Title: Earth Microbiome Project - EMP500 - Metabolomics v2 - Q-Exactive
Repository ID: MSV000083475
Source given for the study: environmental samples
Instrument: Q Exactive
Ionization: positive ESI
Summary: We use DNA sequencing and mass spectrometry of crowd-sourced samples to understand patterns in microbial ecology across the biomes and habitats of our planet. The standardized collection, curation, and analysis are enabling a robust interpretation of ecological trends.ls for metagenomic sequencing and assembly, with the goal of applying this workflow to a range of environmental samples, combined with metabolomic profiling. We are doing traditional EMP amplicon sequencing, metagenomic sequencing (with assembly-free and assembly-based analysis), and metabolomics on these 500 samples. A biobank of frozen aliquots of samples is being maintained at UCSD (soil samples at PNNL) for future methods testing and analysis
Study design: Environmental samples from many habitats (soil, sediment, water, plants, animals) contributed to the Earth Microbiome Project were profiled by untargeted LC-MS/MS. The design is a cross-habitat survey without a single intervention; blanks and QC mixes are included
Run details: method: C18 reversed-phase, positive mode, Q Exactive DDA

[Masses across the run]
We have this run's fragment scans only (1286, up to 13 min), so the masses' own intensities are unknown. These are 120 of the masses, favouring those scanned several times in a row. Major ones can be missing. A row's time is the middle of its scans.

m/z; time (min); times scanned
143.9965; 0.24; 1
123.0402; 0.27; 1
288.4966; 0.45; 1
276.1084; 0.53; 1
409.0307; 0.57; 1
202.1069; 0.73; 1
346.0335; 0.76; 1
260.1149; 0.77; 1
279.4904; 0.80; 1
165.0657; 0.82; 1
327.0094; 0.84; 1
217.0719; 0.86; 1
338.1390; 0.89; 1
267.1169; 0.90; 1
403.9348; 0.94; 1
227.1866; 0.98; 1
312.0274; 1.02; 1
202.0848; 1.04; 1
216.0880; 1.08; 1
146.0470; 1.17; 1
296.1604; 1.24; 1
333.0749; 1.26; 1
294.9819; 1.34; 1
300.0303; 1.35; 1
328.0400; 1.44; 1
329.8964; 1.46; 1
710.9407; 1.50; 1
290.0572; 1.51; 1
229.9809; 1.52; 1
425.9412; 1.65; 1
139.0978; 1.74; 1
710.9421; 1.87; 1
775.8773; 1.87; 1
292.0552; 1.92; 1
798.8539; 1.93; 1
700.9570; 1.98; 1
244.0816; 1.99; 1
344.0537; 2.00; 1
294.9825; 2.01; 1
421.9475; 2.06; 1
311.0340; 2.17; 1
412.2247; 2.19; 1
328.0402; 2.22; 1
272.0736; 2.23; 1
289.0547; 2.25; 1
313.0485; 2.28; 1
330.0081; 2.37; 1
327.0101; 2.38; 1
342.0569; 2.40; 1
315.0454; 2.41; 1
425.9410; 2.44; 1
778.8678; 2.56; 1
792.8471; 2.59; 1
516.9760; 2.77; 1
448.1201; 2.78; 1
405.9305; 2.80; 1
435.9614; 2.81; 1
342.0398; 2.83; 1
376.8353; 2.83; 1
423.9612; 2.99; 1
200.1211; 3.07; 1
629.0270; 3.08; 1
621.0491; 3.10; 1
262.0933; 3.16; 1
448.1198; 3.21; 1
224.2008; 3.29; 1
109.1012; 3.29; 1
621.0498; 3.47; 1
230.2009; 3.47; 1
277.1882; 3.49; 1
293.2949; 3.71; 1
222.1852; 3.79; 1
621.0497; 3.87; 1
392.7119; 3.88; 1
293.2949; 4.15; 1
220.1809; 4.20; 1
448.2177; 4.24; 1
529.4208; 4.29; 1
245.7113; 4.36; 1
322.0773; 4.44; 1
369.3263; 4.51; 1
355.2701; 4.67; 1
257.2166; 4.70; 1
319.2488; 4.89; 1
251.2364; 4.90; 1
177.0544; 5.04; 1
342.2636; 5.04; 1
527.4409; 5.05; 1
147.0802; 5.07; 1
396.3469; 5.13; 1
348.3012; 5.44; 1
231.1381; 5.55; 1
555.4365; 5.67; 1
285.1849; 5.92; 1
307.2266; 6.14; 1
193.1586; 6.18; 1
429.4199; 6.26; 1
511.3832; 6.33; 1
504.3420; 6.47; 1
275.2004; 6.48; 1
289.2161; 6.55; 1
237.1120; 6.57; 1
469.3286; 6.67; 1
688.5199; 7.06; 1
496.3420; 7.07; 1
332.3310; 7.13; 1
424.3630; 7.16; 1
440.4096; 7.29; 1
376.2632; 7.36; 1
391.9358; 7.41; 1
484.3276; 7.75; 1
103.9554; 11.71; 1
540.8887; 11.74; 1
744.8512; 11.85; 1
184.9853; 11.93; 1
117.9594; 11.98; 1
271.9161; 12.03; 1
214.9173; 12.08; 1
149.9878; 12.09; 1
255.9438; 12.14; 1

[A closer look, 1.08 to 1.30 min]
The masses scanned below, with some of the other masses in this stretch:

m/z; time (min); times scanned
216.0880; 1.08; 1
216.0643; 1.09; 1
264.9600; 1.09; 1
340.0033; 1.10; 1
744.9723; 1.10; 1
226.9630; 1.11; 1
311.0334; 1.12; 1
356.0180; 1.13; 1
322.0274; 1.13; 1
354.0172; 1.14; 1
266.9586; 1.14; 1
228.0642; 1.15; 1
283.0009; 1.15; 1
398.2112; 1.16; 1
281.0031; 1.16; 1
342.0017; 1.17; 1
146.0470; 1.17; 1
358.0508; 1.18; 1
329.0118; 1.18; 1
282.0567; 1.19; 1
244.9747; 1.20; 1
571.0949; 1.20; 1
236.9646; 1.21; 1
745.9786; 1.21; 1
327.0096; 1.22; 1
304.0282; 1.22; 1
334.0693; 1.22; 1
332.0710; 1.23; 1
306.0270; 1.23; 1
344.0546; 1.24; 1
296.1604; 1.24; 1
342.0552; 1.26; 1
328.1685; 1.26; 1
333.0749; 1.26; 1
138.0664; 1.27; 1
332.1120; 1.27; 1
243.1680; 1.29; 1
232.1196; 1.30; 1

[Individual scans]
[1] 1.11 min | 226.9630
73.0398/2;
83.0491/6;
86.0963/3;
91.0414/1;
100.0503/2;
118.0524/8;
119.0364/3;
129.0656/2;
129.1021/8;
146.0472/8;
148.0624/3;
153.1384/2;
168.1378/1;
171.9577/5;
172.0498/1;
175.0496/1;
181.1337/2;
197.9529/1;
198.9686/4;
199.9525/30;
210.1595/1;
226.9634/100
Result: Neutral losses: HCN to 199.9525, CO to 198.9686. Formula: undetermined. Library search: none.

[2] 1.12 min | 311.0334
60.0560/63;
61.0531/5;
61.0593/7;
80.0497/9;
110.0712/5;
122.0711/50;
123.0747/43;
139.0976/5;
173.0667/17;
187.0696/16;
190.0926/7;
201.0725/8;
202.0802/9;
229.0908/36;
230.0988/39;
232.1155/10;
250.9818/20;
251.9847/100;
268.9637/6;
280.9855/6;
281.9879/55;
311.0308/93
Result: By mass alone: 110.0712 C5H8N3+, 80.0497 C5H6N+. Formula: undetermined. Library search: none.

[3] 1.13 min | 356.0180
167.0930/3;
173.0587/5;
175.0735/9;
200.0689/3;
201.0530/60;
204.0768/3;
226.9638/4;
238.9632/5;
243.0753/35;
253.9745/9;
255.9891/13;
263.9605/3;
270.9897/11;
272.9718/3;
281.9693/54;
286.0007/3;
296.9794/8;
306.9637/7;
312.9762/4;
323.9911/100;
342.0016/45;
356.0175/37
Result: Neutral losses: CH4O to 323.9911. Ranked ion formulas (unconfirmed): C12H10N3O8S+ 0.64. The first would be C12H9N3O8S as [M+H]+. Assuming C12H10N3O8S+: fragment formulas: 342.0016 C11H8N3O8S+, 323.9911 C11H6N3O7S+, 270.9897 C10H7O7S+, 173.0587 C11H9O2+. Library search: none.

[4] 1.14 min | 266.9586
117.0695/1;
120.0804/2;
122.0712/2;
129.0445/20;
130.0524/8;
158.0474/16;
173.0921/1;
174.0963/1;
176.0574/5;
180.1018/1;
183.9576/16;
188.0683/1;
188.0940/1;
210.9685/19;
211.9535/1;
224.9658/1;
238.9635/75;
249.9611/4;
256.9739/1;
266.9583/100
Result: Neutral losses: CO to 238.9635. Formula: undetermined. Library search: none.

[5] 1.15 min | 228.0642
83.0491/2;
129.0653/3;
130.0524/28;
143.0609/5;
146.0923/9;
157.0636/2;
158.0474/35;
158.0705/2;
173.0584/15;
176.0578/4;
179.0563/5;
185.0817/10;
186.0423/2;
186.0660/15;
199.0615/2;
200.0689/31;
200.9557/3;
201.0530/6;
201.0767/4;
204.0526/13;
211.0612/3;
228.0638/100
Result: Neutral losses: HCN to 201.0530, CO to 200.0689. By mass alone: 146.0923 C5H12N3O2+, 83.0491 C5H7O+. Formula: undetermined. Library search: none.

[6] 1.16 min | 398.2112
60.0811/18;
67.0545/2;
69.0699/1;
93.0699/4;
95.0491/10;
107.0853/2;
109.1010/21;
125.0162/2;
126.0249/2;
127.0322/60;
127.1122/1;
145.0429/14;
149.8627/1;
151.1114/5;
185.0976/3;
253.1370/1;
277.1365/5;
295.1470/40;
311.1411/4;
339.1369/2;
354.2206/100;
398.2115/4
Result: Neutral losses: CO2 to 354.2206. By mass alone: 151.1114 C10H15O+, 109.1010 C8H13+, 95.0491 C6H7O+, 60.0811 C3H10N+. Formula: undetermined. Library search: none.

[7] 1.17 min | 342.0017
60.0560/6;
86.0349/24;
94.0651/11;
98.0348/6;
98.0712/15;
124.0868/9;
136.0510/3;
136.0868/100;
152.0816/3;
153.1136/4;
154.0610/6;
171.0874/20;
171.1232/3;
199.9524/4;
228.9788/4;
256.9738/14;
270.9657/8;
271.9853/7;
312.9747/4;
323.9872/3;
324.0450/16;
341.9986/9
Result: By mass alone: 136.0868 C7H10N3+, 124.0868 C6H10N3+, 98.0712 C4H8N3+, 98.0348 C3H4N3O+, 94.0651 C6H8N+. Ranked ion formulas (unconfirmed): C11H13BrN5OS+ 0.21. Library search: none.

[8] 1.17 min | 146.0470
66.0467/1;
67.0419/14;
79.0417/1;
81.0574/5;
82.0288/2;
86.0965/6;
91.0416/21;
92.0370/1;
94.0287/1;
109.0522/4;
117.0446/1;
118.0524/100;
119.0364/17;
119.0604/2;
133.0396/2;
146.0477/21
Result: Neutral losses: HCN to 119.0364, CO to 118.0524. Formula: undetermined. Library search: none.

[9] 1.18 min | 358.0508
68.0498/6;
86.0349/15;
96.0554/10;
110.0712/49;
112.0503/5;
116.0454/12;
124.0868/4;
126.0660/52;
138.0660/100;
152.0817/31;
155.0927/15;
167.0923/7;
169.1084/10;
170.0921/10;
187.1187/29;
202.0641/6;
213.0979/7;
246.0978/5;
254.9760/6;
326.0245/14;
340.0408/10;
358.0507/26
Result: Likely formula C12H16BrN5O3 ([M+H]+, ion C12H17BrN5O3+). (p = 0.77).
Peaks: m/z 68.0498 C4H6N+ | m/z 96.0554 C4H6N3+ | m/z 110.0712 C5H8N3+ | m/z 112.0503 C4H6N3O+ | m/z 116.0454 C3H6N3O2+ | m/z 124.0868 C6H10N3+ | m/z 126.0660 C5H8N3O+ | m/z 138.0660 C6H8N3O+ | m/z 152.0817 C7H10N3O+ | m/z 155.0927 C6H11N4O+ | m/z 167.0923 C7H11N4O+ | m/z 169.1084 C7H13N4O+ | m/z 170.0921 C7H12N3O2+ | m/z 187.1187 C7H15N4O2+ | m/z 213.0979 C8H13N4O3+ | m/z 246.0978 C11H12N5O2+ | m/z 254.9760 C9H8BrN2O2+ | m/z 326.0245 C11H13BrN5O2+ loss of CH4O | m/z 340.0408 C12H15BrN5O2+ loss of H2O | m/z 358.0507 precursor

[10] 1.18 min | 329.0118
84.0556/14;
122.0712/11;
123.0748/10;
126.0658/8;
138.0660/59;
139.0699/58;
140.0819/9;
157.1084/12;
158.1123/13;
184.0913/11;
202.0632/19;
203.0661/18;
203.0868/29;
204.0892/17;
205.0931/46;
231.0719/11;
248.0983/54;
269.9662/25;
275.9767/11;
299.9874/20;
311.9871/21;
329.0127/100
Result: By mass alone: 126.0658 C5H8N3O+, 122.0712 C6H8N3+, 84.0556 C3H6N3+. Formula: undetermined. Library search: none.

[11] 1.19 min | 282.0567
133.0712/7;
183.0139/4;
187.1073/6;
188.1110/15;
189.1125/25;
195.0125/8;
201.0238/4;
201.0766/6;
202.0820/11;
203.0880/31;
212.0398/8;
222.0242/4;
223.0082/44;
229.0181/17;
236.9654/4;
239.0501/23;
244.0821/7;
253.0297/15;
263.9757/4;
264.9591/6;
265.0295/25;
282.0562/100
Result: Neutral losses: NH3 to 265.0295, HNCO to 239.0501. Formula: undetermined. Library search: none.

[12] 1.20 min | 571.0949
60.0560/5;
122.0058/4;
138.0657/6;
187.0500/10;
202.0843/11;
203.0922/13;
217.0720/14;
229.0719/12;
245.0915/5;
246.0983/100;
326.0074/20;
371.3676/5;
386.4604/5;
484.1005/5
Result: By mass alone: 138.0657 C6H8N3O+. Ranked ion formulas (unconfirmed): C25H23N4O8S2+ 0.09. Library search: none.

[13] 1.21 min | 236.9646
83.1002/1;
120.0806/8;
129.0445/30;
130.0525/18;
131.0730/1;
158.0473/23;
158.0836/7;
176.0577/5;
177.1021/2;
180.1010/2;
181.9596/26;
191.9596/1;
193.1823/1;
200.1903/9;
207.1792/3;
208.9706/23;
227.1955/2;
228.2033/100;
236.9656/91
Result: Neutral losses: CO to 208.9706. Formula: undetermined. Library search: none.

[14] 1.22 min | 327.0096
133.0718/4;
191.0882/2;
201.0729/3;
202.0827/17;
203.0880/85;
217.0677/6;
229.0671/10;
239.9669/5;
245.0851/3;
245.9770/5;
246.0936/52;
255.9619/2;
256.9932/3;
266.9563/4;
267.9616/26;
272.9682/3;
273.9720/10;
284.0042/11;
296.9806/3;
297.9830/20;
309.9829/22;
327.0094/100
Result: Neutral losses: NH3 to 309.9829, HNCO to 284.0042. Formula: undetermined. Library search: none.

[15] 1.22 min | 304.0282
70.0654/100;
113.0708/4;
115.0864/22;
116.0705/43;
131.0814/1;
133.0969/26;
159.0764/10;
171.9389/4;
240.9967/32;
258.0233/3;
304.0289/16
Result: Tentative composition C10H15BrN3O3+. (p = 0.64).
Peaks: m/z 70.0654 C4H8N+ | m/z 115.0864 C5H11N2O+ | m/z 116.0705 C5H10NO2+ | m/z 133.0969 C5H13N2O2+ | m/z 159.0764 C6H11N2O3+ | m/z 171.9389 C5H3BrNO+ | m/z 240.9967 C9H10BrN2O+ loss of CH5NO2 | m/z 304.0289 precursor

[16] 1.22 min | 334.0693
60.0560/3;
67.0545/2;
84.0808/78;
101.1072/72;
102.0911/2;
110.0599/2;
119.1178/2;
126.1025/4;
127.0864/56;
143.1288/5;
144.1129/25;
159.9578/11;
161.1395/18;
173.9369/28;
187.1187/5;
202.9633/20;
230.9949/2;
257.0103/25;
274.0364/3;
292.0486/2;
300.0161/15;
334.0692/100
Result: By mass alone: 144.1129 C6H14N3O+, 127.0864 C6H11N2O+, 101.1072 C5H13N2+, 84.0808 C5H10N+. Possible markers: 84.0808 (lysine or pipecolate immonium). Ranked ion formulas (unconfirmed): C11H16N3O7S+ 0.19. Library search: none.

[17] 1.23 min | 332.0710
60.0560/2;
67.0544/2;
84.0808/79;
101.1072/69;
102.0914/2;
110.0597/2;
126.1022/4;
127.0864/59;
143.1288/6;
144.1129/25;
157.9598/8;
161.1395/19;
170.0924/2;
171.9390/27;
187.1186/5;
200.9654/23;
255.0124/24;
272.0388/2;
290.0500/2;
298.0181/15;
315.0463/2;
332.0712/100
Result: Likely formula C11H18BrN5O2 ([M+H]+, ion C11H19BrN5O2+). (p = 0.95). Class: Carboxylic acids and derivatives.
Peaks: m/z 84.0808 C5H10N+ | m/z 101.1072 C5H13N2+ | m/z 126.1022 C6H12N3+ | m/z 127.0864 C6H11N2O+ | m/z 143.1288 C6H15N4+ | m/z 144.1129 C6H14N3O+ | m/z 157.9598 C5H5BrN+ | m/z 161.1395 C6H17N4O+ | m/z 171.9390 C5H3BrNO+ | m/z 187.1186 C7H15N4O2+ | m/z 200.9654 C6H6BrN2O+ | m/z 255.0124 C10H12BrN2O+ loss of CH7N3O | m/z 332.0712 precursor

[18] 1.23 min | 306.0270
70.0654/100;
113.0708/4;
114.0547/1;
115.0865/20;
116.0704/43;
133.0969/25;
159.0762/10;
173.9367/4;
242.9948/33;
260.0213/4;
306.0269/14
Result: By mass alone: 116.0704 C5H10NO2+, 70.0654 C4H8N+. Possible markers: 70.0654 (proline immonium). Ranked ion formulas (unconfirmed): C10H12NO8S+ 0.21. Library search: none.

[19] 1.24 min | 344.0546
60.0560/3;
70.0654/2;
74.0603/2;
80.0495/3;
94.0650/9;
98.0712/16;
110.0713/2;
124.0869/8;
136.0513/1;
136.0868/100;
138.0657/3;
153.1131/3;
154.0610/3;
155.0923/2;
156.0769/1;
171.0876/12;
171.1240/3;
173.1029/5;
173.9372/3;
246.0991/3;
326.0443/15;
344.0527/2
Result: Neutral losses: H2O to 326.0443. By mass alone: 136.0868 C7H10N3+, 124.0869 C6H10N3+, 98.0712 C4H8N3+, 94.0650 C6H8N+. Formula: undetermined. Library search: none.

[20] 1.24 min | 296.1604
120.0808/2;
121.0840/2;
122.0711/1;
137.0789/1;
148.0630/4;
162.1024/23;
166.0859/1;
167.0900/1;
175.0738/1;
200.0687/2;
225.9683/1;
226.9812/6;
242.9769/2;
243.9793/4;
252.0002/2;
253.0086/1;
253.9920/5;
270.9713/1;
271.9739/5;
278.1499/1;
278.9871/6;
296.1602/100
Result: Tentative composition C14H22N3O4+. This scan alone may not settle the call. (p = 0.78).
Peaks: m/z 120.0808 C8H10N+ | m/z 148.0630 C8H8N2O+• | m/z 162.1024 C9H12N3+ | m/z 278.1499 C14H20N3O3+ loss of H2O | m/z 296.1602 precursor

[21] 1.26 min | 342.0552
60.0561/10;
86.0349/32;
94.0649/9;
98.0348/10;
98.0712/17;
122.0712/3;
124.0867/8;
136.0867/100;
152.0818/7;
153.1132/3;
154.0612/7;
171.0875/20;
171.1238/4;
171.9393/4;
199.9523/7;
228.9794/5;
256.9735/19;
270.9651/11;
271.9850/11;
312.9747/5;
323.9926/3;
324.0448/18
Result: Neutral losses: H2O to 324.0448. By mass alone: 154.0612 C6H8N3O2+, 152.0818 C7H10N3O+, 136.0867 C7H10N3+, 124.0867 C6H10N3+, 98.0712 C4H8N3+, 98.0348 C3H4N3O+, 94.0649 C6H8N+. Formula: undetermined. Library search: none.

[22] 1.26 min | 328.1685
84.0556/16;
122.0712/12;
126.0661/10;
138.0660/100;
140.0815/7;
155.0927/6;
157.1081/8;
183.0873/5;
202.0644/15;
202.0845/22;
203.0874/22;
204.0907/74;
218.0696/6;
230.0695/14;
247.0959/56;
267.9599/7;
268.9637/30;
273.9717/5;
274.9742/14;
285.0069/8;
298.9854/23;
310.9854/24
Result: Likely calcium adduct ion: CaC13H33O4Cl+. (p = 0.53)

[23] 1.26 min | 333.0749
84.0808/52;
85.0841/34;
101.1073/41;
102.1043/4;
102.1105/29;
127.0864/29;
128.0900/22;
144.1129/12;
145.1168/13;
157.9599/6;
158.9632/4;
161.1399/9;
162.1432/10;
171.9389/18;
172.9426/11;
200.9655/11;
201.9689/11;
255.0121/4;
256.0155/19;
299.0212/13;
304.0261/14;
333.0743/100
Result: Tentative composition C11H19BrN5O2+. The selected precursor is its M+1 isotope peak.

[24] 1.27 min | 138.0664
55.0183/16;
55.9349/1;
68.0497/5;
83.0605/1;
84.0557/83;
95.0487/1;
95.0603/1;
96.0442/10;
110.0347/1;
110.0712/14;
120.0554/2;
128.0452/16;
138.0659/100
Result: Tentative composition C6H8N3O+. (p = 0.79).
Peaks: m/z 55.0183 C3H3O+ loss of C3H5N3 | m/z 68.0497 C4H6N+ loss of C2H2N2O | m/z 84.0557 C3H6N3+ loss of C3H2O | m/z 96.0442 C5H6NO+ loss of CH2N2 | m/z 110.0712 C5H8N3+ loss of CO | m/z 138.0659 precursor

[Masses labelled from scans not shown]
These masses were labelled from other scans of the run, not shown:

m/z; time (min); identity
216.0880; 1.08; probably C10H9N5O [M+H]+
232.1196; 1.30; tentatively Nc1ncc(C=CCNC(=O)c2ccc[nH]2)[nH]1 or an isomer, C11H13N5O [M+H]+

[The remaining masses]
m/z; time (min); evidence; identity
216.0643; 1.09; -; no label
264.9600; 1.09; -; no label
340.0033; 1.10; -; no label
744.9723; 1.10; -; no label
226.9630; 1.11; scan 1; no label
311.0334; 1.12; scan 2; no label
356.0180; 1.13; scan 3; no label
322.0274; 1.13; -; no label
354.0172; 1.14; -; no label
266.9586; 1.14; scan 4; no label
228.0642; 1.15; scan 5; no label
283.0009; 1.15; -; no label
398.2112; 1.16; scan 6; no label
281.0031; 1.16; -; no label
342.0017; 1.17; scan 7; no label
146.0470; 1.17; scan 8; no label
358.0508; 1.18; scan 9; probably C12H16BrN5O3 [M+H]+
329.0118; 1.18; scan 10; no label
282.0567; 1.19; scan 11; no label
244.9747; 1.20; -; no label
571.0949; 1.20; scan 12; no label
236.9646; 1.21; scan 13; no label
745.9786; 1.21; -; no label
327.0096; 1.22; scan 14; no label
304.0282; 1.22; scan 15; tentatively C10H15BrN3O3+
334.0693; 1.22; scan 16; no label
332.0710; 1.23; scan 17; probably C11H18BrN5O2 [M+H]+
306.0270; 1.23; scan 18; no label
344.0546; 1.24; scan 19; no label
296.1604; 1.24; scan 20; tentatively C14H22N3O4+
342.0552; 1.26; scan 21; no label
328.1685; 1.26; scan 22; probably a calcium adduct ion
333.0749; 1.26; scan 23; perhaps an isotope peak of C11H19BrN5O2+
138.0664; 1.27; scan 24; tentatively C6H8N3O+
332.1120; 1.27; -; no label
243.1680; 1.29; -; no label